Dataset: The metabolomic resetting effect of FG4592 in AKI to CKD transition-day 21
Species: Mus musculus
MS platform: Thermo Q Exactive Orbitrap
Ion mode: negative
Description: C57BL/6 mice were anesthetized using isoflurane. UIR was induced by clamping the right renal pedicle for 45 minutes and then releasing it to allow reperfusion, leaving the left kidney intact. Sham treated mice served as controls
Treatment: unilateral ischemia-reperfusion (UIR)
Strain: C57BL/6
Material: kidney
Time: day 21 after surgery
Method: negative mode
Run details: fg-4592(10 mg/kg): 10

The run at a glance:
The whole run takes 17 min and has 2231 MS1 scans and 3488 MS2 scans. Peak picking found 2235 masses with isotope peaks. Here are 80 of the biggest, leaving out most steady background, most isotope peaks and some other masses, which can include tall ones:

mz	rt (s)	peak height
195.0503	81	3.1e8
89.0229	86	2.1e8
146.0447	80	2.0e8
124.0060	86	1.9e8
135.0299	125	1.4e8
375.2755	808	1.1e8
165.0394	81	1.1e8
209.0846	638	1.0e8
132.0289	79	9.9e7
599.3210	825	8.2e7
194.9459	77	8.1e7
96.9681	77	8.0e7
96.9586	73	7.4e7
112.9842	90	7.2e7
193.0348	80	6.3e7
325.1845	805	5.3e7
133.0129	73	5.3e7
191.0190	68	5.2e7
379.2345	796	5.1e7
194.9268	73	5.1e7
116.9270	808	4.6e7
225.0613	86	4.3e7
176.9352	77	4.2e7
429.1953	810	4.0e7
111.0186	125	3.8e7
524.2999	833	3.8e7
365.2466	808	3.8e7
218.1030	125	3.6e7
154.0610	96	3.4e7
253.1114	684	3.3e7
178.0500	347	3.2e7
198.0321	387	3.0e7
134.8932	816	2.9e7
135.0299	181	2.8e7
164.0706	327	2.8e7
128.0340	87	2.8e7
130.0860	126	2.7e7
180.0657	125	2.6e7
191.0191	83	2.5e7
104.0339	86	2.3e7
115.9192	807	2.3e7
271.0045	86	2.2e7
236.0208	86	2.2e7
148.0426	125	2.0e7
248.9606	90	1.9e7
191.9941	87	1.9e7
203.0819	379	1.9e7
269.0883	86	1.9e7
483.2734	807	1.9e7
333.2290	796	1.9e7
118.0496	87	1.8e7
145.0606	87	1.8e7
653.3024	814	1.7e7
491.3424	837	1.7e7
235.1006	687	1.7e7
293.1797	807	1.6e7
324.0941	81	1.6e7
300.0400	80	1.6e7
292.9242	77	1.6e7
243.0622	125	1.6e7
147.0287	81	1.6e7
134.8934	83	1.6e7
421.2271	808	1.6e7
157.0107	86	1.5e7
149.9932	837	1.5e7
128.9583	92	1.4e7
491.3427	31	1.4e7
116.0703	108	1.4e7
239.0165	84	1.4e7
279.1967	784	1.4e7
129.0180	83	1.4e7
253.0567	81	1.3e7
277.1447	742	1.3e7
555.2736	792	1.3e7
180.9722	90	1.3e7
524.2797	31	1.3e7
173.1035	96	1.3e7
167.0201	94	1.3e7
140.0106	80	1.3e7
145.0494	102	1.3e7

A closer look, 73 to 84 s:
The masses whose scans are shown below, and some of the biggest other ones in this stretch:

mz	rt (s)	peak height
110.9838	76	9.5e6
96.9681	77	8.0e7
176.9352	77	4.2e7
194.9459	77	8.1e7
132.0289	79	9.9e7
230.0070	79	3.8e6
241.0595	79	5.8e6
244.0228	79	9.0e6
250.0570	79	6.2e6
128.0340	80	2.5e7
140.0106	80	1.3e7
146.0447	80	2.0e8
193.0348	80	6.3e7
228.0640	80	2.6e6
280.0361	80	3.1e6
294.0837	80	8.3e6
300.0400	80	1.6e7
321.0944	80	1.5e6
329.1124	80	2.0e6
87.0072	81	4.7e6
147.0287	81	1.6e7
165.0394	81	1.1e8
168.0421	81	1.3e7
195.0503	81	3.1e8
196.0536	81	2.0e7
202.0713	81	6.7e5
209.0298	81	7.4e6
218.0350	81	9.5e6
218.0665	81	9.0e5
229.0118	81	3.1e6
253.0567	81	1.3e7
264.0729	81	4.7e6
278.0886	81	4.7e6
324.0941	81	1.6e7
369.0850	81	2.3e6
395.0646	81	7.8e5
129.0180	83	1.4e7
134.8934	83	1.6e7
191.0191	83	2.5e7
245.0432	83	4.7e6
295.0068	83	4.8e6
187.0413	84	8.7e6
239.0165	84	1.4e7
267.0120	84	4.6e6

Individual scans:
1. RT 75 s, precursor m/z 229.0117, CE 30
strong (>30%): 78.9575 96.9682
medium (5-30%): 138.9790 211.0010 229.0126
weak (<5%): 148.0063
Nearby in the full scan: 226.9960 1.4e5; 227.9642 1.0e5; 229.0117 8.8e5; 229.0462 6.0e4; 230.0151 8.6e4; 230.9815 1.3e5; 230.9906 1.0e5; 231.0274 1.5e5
Tentatively Ribose-5-phosphate, O=CC(O)C(O)C(O)COP(=O)(O)O (C5H11O8P, [M-H]-).
Candidates for C5H11O8P [M-H]-, with the chance of each: Ribose-5-phosphate, O=CC(O)C(O)C(O)COP(=O)(O)O 58% | Ribose 5-phosphate, O=P(O)(O)OCC1OC(O)C(O)C1O 8% | not listed 34%
Fragment ions: m/z 78.9575 O3P- | m/z 96.9682 H2O4P- | m/z 138.9790 C2H4O5P- | m/z 211.0010 C5H8O7P-

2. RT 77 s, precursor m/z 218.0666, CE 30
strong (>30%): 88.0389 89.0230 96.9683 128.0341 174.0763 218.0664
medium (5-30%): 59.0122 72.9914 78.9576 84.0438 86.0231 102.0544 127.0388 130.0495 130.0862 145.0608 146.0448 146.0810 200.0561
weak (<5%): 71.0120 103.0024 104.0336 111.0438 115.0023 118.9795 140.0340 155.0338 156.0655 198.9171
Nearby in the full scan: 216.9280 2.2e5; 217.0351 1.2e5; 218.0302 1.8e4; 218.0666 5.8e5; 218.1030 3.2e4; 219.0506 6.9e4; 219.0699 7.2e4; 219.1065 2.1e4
The ion is C8H12NO6-. Class: Carboxylic acids and derivatives.
Fragment ions: m/z 59.0122 C2H3O2- | m/z 71.0120 C3H3O2- | m/z 72.9914 C2HO3- | m/z 84.0438 C4H6NO- | m/z 86.0231 C3H4NO2- | m/z 88.0389 C3H6NO2- | m/z 89.0230 C3H5O3- | m/z 102.0544 C4H8NO2- | m/z 127.0388 C6H7O3- | m/z 128.0341 C5H6NO3- | m/z 130.0495 C5H8NO3- | m/z 130.0862 C6H12NO2- | m/z 146.0448 C5H8NO4- | m/z 146.0810 C6H12NO3- | m/z 155.0338 C7H7O4- | m/z 156.0655 C7H10NO3- | m/z 174.0763 C7H12NO4- | m/z 200.0561 C8H10NO5- | m/z 218.0664 C8H12NO6- (precursor)

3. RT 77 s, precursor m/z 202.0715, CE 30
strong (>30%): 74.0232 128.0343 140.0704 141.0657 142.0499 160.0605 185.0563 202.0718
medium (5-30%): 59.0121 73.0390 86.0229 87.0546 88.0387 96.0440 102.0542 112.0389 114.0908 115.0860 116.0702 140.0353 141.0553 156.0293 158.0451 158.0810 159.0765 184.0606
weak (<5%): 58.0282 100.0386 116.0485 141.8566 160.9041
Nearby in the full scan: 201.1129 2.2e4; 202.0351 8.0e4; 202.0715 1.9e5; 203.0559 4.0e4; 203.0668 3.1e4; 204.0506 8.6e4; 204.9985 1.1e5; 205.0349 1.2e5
The ion is C8H12NO5-.
Fragment ions: m/z 58.0282 C2H4NO- | m/z 59.0121 C2H3O2- | m/z 74.0232 C2H4NO2- | m/z 86.0229 C3H4NO2- | m/z 88.0387 C3H6NO2- | m/z 96.0440 C5H6NO- | m/z 100.0386 C4H6NO2- | m/z 102.0542 C4H8NO2- | m/z 112.0389 C5H6NO2- | m/z 114.0908 C6H12NO- | m/z 116.0702 C5H10NO2- | m/z 128.0343 C5H6NO3- | m/z 140.0353 C6H6NO3- | m/z 140.0704 C7H10NO2- | m/z 141.0553 C7H9O3- | m/z 142.0499 C6H8NO3- | m/z 156.0293 C6H6NO4- | m/z 158.0451 C6H8NO4- | m/z 158.0810 C7H12NO3- | m/z 160.0605 C6H10NO4- | m/z 184.0606 C8H10NO4- | m/z 202.0718 C8H12NO5- (precursor)

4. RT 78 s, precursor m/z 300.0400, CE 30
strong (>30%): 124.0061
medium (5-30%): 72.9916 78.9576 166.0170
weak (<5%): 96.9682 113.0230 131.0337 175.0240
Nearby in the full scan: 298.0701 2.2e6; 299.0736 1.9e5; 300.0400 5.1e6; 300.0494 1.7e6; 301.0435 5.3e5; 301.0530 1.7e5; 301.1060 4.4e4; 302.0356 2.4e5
Candidate ion formulas, none certain: C8H16NO7P2- 0.68. If C8H16NO7P2-: peaks explained: 78.9576 O3P-, 72.9916 C2HO3-. Neutral losses: C6H8O6 to 124.0061.

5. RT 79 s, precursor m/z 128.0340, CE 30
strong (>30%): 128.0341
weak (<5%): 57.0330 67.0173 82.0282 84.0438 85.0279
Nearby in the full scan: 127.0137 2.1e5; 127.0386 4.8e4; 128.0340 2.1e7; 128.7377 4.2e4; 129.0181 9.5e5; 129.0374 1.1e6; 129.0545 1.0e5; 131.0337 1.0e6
The ion is C5H6NO3-. A better scan would help confirm this.
Fragment ions: m/z 57.0330 C3H5O- | m/z 67.0173 C4H3O- | m/z 82.0282 C4H4NO- | m/z 84.0438 C4H6NO- | m/z 85.0279 C4H5O2- | m/z 128.0341 C5H6NO3- (precursor)

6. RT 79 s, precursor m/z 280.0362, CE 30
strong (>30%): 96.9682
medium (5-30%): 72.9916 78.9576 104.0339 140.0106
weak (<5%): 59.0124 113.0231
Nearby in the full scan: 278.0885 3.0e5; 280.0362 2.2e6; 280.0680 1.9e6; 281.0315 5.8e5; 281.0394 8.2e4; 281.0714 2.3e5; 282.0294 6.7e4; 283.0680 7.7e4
By mass alone: 72.9916 C2HO3-.

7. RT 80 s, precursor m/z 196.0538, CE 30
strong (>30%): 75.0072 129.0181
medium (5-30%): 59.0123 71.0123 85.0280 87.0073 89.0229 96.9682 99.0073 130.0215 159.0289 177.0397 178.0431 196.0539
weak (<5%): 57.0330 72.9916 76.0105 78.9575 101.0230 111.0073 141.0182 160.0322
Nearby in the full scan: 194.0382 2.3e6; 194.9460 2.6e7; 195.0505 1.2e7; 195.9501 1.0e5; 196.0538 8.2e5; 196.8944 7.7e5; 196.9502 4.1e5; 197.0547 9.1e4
Likely Gluconic acid, O=C(O)C(O)C(O)C(O)C(O)CO or a close isomer (C6H12O7, [M-H]-). Class: Organooxygen compounds. The selected precursor is its M+1 isotope peak.

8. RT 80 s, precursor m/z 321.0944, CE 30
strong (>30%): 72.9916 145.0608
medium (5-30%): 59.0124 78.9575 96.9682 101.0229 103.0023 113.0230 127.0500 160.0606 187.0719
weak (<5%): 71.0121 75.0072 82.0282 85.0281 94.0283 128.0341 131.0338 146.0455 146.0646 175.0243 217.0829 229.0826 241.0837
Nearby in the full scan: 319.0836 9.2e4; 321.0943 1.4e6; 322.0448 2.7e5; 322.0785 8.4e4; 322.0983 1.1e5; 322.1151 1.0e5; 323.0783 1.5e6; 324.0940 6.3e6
Tentative composition C11H17N2O9-. Another ion of the same compound would help confirm this.
Fragment ions: m/z 59.0124 C2H3O2- | m/z 72.9916 C2HO3- | m/z 101.0229 C4H5O3- | m/z 103.0023 C3H3O4- | m/z 113.0230 C5H5O3- | m/z 127.0500 C5H7N2O2- | m/z 131.0338 C5H7O4- | m/z 145.0608 C5H9N2O3- | m/z 160.0606 C6H10NO4- | m/z 187.0719 C7H11N2O4- | m/z 229.0826 C9H13N2O5-

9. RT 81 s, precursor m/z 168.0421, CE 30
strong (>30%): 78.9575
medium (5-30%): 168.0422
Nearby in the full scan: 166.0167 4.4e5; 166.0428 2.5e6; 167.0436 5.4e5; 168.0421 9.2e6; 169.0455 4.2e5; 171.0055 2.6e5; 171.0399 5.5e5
C4H11NO4P-; most likely C4H12NO4P as [M-H]-. No structure assigned. A better scan would help confirm this.
Candidates for C4H12NO4P [M-H]-, with the chance of each: Demanyl phosphate, CN(C)CCOP(=O)(O)O 13% | 3-aminobutan-2-yl dihydrogen phosphate, CC(N)C(C)OP(=O)(O)O 4% | not listed 83%
Fragment ions: m/z 78.9575 O3P- | m/z 168.0422 C4H11NO4P- (precursor)

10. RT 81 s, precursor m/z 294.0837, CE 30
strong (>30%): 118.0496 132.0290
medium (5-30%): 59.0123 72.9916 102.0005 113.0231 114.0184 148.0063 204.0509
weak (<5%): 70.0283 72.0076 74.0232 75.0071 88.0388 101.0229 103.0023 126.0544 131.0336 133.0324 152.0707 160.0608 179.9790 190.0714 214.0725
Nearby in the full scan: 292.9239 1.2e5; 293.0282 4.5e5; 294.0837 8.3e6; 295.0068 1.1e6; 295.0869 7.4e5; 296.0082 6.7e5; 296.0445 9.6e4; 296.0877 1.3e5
C10H16NO9-; most likely C9H15NO7 as [M+HCOO]-. No structure assigned. Another ion of the same compound would help confirm this.
Fragment ions: m/z 59.0123 C2H3O2- | m/z 72.9916 C2HO3- | m/z 88.0388 C3H6NO2- | m/z 113.0231 C5H5O3- | m/z 114.0184 C4H4NO3- | m/z 118.0496 C4H8NO3- | m/z 132.0290 C4H6NO4- | m/z 204.0509 C7H10NO6-

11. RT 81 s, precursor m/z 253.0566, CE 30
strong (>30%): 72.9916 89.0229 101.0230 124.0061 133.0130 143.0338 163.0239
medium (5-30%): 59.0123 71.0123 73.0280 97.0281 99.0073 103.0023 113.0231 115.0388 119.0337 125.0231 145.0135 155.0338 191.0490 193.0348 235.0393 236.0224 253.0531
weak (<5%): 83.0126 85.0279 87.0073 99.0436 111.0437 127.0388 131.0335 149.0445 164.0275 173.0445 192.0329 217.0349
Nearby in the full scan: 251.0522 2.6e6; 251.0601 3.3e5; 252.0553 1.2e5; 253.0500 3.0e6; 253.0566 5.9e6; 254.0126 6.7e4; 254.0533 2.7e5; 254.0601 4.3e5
The ion is C8H13O9-. Another ion of the same compound would help confirm this.
Fragment ions: m/z 59.0123 C2H3O2- | m/z 71.0123 C3H3O2- | m/z 72.9916 C2HO3- | m/z 73.0280 C3H5O2- | m/z 83.0126 C4H3O2- | m/z 85.0279 C4H5O2- | m/z 89.0229 C3H5O3- | m/z 97.0281 C5H5O2- | m/z 99.0073 C4H3O3- | m/z 101.0230 C4H5O3- | m/z 103.0023 C3H3O4- | m/z 113.0231 C5H5O3- | m/z 115.0388 C5H7O3- | m/z 119.0337 C4H7O4- | m/z 125.0231 C6H5O3- | m/z 127.0388 C6H7O3- | m/z 131.0335 C5H7O4- | m/z 133.0130 C4H5O5- | m/z 143.0338 C6H7O4- | m/z 145.0135 C5H5O5- | m/z 155.0338 C7H7O4- | m/z 163.0239 C5H7O6- | m/z 193.0348 C6H9O7- | m/z 253.0531 C8H13O9- (precursor)

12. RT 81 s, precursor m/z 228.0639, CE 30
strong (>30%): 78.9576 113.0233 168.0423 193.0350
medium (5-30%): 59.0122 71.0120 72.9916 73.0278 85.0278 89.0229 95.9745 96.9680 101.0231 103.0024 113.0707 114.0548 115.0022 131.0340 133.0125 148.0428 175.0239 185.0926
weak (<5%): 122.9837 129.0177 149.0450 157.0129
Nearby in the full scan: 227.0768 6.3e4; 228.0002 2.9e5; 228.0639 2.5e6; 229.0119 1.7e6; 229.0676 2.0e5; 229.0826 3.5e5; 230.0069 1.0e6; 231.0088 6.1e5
C6H15NO6P-; most likely C4H12NO4P as [M+CH3COO]-. No structure assigned. Another ion of the same compound would help confirm this.
Fragment ions: m/z 59.0122 C2H3O2- | m/z 71.0120 C3H3O2- | m/z 72.9916 C2HO3- | m/z 73.0278 C3H5O2- | m/z 78.9576 O3P- | m/z 85.0278 C4H5O2- | m/z 89.0229 C3H5O3- | m/z 96.9680 H2O4P- | m/z 101.0231 C4H5O3- | m/z 113.0233 C5H5O3- | m/z 114.0548 C5H8NO2- | m/z 168.0423 C4H11NO4P-

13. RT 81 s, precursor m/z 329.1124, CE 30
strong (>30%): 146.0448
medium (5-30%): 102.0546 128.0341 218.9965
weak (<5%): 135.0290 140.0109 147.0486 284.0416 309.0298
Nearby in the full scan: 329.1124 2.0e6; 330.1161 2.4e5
Candidate ion formulas, none certain: C17H17N2O5- 0.67. Top candidate: [M-H]- of C17H18N2O5. If C17H17N2O5-: assigned ions: 146.0448 C5H8NO4-, 128.0341 C5H6NO3-, 102.0546 C4H8NO2-.

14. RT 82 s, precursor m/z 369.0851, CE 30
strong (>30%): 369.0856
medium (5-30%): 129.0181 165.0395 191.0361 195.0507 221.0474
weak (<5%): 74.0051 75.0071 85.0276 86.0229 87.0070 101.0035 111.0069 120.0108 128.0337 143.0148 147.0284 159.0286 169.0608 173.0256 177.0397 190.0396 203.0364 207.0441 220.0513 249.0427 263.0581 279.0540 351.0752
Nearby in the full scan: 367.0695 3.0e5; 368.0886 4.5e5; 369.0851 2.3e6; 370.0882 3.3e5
Candidate ion formulas, none certain: C14H17N4O6S- 0.21. By mass alone: 87.0070 C3H3O3-, 75.0071 C2H3O3-.

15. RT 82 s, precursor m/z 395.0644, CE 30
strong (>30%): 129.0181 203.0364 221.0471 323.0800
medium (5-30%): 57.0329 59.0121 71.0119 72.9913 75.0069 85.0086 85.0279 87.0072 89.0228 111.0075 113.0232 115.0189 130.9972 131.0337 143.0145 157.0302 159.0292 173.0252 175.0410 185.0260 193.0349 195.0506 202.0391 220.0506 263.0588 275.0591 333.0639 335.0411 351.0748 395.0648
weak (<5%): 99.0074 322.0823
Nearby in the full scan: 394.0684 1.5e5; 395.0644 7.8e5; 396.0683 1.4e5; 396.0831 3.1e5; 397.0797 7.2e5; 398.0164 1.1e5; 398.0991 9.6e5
Candidate ion formulas, none certain: C15H15N4O7S- 0.10. Neutral losses: CO2 to 351.0748. By mass alone: 89.0228 C3H5O3-, 87.0072 C3H3O3-, 75.0069 C2H3O3-, 72.9913 C2HO3-, 71.0119 C3H3O2-, 59.0121 C2H3O2-, 57.0329 C3H5O-.

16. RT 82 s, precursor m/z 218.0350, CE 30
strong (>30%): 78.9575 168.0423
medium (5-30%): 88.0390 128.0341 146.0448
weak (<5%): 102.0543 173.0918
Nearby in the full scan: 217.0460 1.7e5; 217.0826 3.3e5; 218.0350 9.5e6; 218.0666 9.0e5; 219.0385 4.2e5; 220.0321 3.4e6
Candidate ion formulas, none certain: C5H14ClNO4P- 0.23.

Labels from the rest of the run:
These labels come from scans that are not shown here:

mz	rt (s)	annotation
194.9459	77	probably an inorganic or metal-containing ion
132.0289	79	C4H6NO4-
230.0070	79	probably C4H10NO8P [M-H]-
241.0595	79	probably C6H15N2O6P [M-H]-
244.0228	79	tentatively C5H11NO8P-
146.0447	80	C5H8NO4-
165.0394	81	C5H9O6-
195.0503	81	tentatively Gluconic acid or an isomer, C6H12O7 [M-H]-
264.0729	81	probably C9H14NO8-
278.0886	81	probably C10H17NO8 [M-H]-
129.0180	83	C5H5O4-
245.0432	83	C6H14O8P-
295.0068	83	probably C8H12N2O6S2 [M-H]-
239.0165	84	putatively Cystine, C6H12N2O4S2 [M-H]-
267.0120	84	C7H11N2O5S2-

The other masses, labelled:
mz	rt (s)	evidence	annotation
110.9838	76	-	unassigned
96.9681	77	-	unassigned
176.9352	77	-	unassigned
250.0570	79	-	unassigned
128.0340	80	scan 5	probably C5H6NO3-
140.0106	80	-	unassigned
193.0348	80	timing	probably [M-H]- of the molecule that gives 253.0567 (C6H10O7)
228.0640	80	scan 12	probably C4H12NO4P [M+CH3COO]-
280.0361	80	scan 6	unassigned
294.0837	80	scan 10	probably C9H15NO7 [M+HCOO]-
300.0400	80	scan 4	unassigned
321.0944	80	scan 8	tentatively C11H17N2O9-
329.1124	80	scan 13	unassigned
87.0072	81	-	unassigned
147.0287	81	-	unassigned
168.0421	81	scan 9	probably C4H12NO4P [M-H]-
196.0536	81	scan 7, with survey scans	probably an isotope peak of 195.0503
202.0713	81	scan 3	C8H12NO5-
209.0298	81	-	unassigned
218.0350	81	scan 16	unassigned
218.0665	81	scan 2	C8H12NO6-
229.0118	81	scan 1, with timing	tentatively Ribose-5-phosphate, C5H11O8P [M-H]-, though it may just be [M+Cl]- of the molecule that gives 253.0567 (C6H10O7)
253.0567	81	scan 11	probably C8H13O9-, which with 193.0348 fits [M+CH3COO]- of C6H10O7
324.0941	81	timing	probably [M+HCOO]- of the molecule that gives 278.0886 (C10H17NO8)
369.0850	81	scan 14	unassigned
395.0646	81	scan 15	unassigned
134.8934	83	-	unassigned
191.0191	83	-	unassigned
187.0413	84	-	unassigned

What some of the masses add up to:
- At 81 s, 2 masses probably come from one molecule, C10H17NO8: 278.0886 [M-H]- and 324.0941 [M+HCOO]-.
- At 81 s, 2 masses probably come from one molecule, C6H10O7: 253.0567 [M+CH3COO]- and 193.0348 [M-H]-.